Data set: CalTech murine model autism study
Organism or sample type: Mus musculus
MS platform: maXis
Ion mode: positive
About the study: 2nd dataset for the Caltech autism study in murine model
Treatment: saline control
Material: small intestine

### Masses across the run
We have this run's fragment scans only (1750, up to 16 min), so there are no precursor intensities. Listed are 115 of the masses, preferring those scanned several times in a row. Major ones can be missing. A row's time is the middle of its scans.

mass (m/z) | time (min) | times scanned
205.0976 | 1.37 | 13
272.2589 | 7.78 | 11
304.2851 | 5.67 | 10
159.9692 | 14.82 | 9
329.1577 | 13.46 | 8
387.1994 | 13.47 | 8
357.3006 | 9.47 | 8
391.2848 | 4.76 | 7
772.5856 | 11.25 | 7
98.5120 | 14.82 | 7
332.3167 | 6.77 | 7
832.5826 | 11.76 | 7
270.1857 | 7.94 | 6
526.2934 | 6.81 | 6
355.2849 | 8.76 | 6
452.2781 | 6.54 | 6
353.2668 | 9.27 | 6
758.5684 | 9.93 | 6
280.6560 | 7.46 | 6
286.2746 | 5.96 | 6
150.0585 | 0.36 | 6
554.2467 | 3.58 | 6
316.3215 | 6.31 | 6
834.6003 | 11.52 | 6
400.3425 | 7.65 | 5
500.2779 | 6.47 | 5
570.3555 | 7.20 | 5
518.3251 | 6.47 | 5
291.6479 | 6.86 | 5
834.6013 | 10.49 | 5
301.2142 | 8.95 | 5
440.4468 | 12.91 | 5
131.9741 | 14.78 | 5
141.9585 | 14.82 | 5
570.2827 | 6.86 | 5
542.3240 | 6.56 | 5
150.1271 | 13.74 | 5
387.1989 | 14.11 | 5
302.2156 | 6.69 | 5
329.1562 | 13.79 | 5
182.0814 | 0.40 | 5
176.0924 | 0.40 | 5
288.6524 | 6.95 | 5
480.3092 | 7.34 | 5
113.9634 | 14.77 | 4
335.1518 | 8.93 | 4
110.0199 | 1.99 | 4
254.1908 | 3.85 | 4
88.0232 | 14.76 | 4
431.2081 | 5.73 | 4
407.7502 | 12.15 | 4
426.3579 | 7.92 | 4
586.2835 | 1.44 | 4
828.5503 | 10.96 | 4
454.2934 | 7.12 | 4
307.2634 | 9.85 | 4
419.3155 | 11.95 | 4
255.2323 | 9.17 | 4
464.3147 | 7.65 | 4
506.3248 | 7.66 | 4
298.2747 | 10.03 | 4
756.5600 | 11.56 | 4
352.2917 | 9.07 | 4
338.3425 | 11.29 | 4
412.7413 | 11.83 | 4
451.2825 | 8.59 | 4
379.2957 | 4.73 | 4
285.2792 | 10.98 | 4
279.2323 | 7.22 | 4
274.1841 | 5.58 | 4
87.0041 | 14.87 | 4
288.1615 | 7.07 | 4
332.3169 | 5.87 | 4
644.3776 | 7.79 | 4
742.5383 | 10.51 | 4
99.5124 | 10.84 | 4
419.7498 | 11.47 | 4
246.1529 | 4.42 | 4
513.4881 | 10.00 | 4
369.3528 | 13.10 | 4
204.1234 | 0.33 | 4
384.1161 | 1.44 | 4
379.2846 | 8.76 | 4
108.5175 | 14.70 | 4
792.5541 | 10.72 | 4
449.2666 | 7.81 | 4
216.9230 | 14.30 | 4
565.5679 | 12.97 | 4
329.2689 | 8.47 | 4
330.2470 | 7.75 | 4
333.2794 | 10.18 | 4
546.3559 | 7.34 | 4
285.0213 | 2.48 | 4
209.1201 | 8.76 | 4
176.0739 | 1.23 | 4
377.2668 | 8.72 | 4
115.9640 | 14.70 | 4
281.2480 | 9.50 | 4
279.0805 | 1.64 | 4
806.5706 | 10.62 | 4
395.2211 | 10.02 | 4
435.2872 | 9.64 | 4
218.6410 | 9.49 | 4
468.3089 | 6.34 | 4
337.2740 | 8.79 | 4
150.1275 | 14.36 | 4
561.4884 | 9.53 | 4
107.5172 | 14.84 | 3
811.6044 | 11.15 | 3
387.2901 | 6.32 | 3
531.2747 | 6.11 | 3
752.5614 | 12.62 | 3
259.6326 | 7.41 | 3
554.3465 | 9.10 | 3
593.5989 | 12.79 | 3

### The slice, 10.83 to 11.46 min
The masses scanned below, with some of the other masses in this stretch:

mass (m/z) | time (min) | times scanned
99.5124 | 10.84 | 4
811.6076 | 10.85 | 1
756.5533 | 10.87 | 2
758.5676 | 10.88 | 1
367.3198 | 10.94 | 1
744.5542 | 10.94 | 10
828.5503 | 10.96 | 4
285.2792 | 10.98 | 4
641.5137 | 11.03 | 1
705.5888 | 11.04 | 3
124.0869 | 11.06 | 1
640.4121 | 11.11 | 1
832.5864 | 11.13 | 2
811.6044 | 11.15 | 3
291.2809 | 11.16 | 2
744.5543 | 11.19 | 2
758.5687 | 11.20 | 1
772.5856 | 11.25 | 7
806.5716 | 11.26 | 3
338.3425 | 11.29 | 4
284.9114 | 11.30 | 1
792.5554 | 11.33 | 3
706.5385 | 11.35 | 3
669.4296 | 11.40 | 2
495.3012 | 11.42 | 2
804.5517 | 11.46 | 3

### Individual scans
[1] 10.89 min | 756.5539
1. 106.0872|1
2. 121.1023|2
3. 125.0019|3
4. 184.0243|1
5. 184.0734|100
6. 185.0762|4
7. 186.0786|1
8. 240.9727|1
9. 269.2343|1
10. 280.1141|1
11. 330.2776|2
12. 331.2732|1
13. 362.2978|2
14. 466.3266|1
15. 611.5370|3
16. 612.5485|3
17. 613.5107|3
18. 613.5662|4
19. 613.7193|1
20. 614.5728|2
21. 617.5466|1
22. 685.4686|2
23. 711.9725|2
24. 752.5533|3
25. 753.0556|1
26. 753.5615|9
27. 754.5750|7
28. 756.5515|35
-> Fragments are those of a phosphatidylcholine. Mass fits PC 34:3, C42H78NO8P, as [M+H]+. Sum composition; the individual chains are not resolved.
Fragment ions:
184.0734 = C5H15NO4P+
756.5515 = C42H79NO8P+ precursor

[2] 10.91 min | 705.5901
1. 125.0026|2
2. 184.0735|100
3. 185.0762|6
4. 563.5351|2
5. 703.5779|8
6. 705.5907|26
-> Fragments are those of a sphingomyelin. Mass fits SM 34:0;O2, C39H81N2O6P, as [M+H]+. Only the total of carbons and double bonds is known.
Fragment ions:
184.0735 = C5H15NO4P+
705.5907 = C39H82N2O6P+ precursor

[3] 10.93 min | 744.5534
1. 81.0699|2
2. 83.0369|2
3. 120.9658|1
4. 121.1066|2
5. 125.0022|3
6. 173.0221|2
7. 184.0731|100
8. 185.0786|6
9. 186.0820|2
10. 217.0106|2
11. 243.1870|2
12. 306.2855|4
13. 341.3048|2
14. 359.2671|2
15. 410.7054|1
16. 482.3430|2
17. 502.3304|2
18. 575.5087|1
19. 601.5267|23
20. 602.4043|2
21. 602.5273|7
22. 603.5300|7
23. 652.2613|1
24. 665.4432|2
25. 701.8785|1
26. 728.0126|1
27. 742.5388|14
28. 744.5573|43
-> Composition C41H79NO8P+; not identified further.
Fragment ions:
184.0731 = C5H15NO4P+
744.5573 = C41H79NO8P+ precursor

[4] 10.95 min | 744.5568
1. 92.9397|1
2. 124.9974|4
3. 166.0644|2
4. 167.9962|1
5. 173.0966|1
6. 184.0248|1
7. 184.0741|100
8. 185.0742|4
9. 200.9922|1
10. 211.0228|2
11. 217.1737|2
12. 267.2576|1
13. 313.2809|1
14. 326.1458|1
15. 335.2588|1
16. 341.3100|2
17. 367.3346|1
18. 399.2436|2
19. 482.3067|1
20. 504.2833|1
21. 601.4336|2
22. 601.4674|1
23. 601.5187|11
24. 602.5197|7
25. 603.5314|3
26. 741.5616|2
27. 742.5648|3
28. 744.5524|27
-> Composition C41H79NO8P+; not identified further.
Fragment ions:
184.0741 = C5H15NO4P+
601.5187 = C39H69O4+
744.5524 = C41H79NO8P+ precursor

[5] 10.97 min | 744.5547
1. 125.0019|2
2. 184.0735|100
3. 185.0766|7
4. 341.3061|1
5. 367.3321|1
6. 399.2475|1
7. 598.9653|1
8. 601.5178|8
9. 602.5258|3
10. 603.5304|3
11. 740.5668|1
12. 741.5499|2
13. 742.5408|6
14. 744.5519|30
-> Composition C41H79NO8P+; not identified further.
Fragment ions:
184.0735 = C5H15NO4P+
601.5178 = C39H69O4+
744.5519 = C41H79NO8P+ precursor

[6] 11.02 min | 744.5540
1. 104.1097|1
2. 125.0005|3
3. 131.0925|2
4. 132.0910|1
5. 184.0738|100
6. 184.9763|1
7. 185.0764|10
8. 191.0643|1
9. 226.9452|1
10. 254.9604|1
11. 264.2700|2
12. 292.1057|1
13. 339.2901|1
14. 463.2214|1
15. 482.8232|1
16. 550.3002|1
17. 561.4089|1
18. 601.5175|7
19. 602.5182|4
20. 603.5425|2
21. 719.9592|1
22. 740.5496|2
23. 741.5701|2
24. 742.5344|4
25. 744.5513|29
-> Composition C41H79NO8P+; not identified further. Class: Glycerophospholipids.
Fragment ions:
184.0738 = C5H15NO4P+
601.5175 = C39H69O4+
744.5513 = C41H79NO8P+ precursor

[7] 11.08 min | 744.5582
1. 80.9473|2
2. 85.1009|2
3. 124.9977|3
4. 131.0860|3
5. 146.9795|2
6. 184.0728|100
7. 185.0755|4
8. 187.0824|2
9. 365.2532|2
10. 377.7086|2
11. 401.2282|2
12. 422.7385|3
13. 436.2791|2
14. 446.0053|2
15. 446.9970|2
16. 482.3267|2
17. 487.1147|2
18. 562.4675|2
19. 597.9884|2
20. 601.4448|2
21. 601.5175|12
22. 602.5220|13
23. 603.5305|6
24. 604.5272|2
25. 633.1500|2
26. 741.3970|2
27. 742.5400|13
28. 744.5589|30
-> Composition C41H79NO8P+; not identified further.
Fragment ions:
184.0728 = C5H15NO4P+
601.5175 = C39H69O4+
744.5589 = C41H79NO8P+ precursor

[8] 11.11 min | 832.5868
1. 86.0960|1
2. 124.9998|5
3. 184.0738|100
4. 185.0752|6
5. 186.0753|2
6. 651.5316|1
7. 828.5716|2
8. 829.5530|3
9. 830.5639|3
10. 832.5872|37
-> Lipid: PC 40:7 (C48H82NO8P, [M+H]+).
Fragment ions:
124.9998 = C2H6O4P+
184.0738 = C5H15NO4P+
832.5872 = C48H83NO8P+ precursor

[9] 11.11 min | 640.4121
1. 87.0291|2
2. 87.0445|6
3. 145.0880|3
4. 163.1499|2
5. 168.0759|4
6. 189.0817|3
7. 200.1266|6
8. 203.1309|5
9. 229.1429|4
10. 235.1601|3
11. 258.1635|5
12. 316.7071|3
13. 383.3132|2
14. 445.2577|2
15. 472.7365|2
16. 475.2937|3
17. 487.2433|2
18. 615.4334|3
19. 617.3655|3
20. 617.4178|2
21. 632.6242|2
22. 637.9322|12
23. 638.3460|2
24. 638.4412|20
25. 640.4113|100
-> Small ions: 168.0759 C7H10N3O2+, 87.0445 C4H7O2+.

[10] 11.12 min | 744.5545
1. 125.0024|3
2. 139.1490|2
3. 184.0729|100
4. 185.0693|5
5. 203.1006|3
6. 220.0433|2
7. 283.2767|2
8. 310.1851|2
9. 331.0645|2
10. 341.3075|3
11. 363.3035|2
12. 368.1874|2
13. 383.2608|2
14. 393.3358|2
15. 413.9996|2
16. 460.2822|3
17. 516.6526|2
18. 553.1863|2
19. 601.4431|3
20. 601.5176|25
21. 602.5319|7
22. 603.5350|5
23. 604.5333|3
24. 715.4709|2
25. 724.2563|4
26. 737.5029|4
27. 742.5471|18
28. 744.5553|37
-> Composition C41H79NO8P+; not identified further.
Fragment ions:
184.0729 = C5H15NO4P+
601.5176 = C39H69O4+
603.5350 = C39H71O4+ (C2H8NO4P lost)
744.5553 = C41H79NO8P+ precursor

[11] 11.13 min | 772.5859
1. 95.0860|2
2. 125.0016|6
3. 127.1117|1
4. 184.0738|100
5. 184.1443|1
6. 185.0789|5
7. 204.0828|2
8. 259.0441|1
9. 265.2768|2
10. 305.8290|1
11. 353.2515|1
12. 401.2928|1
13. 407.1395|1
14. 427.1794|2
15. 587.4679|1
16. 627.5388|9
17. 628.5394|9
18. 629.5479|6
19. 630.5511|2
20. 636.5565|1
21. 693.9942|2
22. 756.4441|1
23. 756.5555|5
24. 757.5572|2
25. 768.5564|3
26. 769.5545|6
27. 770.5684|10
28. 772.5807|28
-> Composition C43H83NO8P+; not identified further. Class: Glycerophospholipids.
Fragment ions:
184.0738 = C5H15NO4P+
628.5394 = C37H75NO4P+ (C6H8O4 lost)
629.5479 = C41H73O4+
756.5555 = C42H79NO8P+ (CH4 lost)
772.5807 = C43H83NO8P+ precursor

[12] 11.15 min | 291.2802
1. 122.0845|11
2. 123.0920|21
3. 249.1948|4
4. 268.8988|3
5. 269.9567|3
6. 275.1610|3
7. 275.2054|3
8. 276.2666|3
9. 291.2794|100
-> Tentative composition C19H35N2+.
Fragment ions:
122.0845 = C7H10N2+•
123.0920 = C7H11N2+ (C12H24 lost)
291.2794 = C19H35N2+ precursor

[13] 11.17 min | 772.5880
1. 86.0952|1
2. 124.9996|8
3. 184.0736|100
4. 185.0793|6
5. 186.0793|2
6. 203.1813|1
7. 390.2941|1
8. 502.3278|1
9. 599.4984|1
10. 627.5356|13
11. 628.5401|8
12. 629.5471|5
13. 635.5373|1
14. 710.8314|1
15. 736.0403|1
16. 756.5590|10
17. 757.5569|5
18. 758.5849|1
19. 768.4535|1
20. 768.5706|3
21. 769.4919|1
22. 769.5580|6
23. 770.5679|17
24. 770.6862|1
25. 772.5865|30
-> Composition C43H83NO8P+; not identified further.
Fragment ions:
124.9996 = C2H6O4P+
184.0736 = C5H15NO4P+
627.5356 = C41H71O4+
628.5401 = C37H75NO4P+ (C6H8O4 lost)
629.5471 = C41H73O4+
772.5865 = C43H83NO8P+ precursor

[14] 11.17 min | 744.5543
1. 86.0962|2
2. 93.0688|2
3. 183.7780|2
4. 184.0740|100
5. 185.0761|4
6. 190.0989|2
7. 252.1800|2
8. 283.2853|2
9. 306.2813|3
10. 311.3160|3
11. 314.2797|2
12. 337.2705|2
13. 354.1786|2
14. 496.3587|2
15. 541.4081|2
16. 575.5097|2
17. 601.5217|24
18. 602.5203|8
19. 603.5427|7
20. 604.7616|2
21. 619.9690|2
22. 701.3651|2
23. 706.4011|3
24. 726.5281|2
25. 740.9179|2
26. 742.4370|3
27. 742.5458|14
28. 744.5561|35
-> Composition C41H79NO8P+; not identified further.
Fragment ions:
184.0740 = C5H15NO4P+
744.5561 = C41H79NO8P+ precursor

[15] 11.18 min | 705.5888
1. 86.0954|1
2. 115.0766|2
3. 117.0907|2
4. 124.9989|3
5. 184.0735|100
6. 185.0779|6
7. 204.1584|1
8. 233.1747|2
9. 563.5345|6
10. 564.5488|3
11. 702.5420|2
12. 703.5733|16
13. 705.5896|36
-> [M+H]+ of SM 34:0;O2, C39H81N2O6P (rule-based lipid annotation). Sum composition; the individual chains are not resolved.
Fragment ions:
184.0735 = C5H15NO4P+
705.5896 = C39H82N2O6P+ precursor

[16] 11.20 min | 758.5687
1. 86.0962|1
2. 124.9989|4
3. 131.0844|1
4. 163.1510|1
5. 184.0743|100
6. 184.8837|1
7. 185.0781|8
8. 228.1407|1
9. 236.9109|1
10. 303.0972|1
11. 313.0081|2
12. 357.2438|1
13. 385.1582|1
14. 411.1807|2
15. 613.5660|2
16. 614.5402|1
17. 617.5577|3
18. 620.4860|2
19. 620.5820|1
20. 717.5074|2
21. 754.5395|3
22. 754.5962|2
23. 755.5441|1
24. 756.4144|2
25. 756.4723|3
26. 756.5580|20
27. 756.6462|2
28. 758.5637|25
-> PC 34:2, C42H80NO8P, [M+H]+; phosphatidylcholine by its class-specific fragments.

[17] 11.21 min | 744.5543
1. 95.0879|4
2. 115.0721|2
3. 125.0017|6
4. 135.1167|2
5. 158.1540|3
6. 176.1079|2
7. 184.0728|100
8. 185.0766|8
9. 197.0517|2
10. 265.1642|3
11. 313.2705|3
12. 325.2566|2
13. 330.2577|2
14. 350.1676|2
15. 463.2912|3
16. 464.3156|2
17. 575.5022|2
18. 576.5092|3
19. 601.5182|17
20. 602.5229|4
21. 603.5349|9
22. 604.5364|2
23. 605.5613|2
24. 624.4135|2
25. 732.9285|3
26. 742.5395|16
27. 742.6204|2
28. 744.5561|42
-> Composition C41H79NO8P+; not identified further.
Fragment ions:
184.0728 = C5H15NO4P+
601.5182 = C39H69O4+
603.5349 = C39H71O4+ (C2H8NO4P lost)
744.5561 = C41H79NO8P+ precursor

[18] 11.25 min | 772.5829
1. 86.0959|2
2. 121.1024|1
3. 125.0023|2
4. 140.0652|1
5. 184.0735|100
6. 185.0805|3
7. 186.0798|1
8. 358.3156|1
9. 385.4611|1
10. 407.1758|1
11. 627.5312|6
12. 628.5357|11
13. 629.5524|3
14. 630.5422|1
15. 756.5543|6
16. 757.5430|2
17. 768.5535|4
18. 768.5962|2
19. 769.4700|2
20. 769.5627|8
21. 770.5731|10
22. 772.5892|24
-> Composition C43H83NO8P+; not identified further. Class: Glycerophospholipids.
Fragment ions:
184.0735 = C5H15NO4P+
627.5312 = C41H71O4+
756.5543 = C42H79NO8P+ (CH4 lost)
772.5892 = C43H83NO8P+ precursor

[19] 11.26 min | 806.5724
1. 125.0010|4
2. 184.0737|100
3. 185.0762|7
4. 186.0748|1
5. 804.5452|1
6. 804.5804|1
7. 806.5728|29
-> Fragments are those of a phosphatidylcholine. Mass fits PC 38:6, C46H80NO8P, as [M+H]+.
Fragment ions:
184.0737 = C5H15NO4P+
806.5728 = C46H81NO8P+ precursor

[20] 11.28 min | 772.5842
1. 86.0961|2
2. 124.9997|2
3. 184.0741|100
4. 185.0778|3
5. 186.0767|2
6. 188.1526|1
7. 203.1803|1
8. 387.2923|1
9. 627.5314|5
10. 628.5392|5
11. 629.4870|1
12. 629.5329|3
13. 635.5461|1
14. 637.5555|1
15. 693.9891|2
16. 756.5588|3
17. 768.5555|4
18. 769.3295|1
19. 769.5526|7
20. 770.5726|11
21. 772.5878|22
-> Composition C43H83NO8P+; not identified further.
Fragment ions:
184.0741 = C5H15NO4P+
627.5314 = C41H71O4+
772.5878 = C43H83NO8P+ precursor

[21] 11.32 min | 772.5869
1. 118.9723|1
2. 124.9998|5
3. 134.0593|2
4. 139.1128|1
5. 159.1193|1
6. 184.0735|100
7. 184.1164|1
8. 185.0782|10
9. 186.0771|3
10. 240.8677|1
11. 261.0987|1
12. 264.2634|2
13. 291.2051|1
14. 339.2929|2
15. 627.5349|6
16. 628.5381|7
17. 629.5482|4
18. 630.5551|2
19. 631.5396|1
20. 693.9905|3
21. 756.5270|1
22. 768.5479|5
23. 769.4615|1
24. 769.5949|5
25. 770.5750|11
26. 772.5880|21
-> Composition C43H83NO8P+; not identified further.
Fragment ions:
124.9998 = C2H6O4P+
184.0735 = C5H15NO4P+
627.5349 = C41H71O4+
772.5880 = C43H83NO8P+ precursor

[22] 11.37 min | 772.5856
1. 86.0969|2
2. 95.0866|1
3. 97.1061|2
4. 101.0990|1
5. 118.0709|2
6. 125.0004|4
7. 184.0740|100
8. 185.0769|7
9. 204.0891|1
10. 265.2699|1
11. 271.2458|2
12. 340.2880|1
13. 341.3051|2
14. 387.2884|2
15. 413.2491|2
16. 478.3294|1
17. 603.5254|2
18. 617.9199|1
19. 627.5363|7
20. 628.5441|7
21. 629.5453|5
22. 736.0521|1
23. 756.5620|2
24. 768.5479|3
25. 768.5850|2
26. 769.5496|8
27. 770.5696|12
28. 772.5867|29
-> Composition C43H83NO8P+; not identified further.
Fragment ions:
184.0740 = C5H15NO4P+
627.5363 = C41H71O4+
628.5441 = C37H75NO4P+ (C6H8O4 lost)
772.5867 = C43H83NO8P+ precursor

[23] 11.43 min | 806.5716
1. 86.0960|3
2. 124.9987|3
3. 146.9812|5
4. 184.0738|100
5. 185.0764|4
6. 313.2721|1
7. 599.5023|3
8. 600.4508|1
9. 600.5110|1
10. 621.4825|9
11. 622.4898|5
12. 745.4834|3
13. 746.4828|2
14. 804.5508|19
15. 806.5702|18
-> Likely formula C46H80NO8P ([M+H]+, ion C46H81NO8P+).
Fragment ions:
184.0738 = C5H15NO4P+
621.4825 = C34H70O7P+ (C12H11NO lost)
806.5702 = C46H81NO8P+ precursor

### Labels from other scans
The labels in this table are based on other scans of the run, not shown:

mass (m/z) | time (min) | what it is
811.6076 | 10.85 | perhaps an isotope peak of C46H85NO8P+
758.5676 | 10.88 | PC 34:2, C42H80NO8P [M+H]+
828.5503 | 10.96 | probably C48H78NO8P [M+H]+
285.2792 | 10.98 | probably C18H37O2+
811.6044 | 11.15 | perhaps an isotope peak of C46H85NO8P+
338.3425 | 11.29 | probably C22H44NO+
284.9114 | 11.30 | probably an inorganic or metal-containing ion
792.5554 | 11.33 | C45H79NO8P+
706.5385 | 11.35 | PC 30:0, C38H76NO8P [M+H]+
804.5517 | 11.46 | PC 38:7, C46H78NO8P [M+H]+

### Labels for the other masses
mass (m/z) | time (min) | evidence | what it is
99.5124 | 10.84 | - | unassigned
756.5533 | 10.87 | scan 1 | PC 34:3, C42H78NO8P [M+H]+
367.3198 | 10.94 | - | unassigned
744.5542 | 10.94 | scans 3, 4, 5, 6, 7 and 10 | C41H79NO8P+
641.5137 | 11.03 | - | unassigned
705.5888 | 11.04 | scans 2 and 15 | SM 34:0;O2, C39H81N2O6P [M+H]+
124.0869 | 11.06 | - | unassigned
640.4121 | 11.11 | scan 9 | unassigned
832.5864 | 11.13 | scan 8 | PC 40:7, C48H82NO8P [M+H]+
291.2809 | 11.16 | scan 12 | tentatively C19H35N2+
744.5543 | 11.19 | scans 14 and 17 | C41H79NO8P+
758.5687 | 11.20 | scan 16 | PC 34:2, C42H80NO8P [M+H]+
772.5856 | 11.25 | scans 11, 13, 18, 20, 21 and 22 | C43H83NO8P+
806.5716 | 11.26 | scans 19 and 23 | PC 38:6, C46H80NO8P [M+H]+
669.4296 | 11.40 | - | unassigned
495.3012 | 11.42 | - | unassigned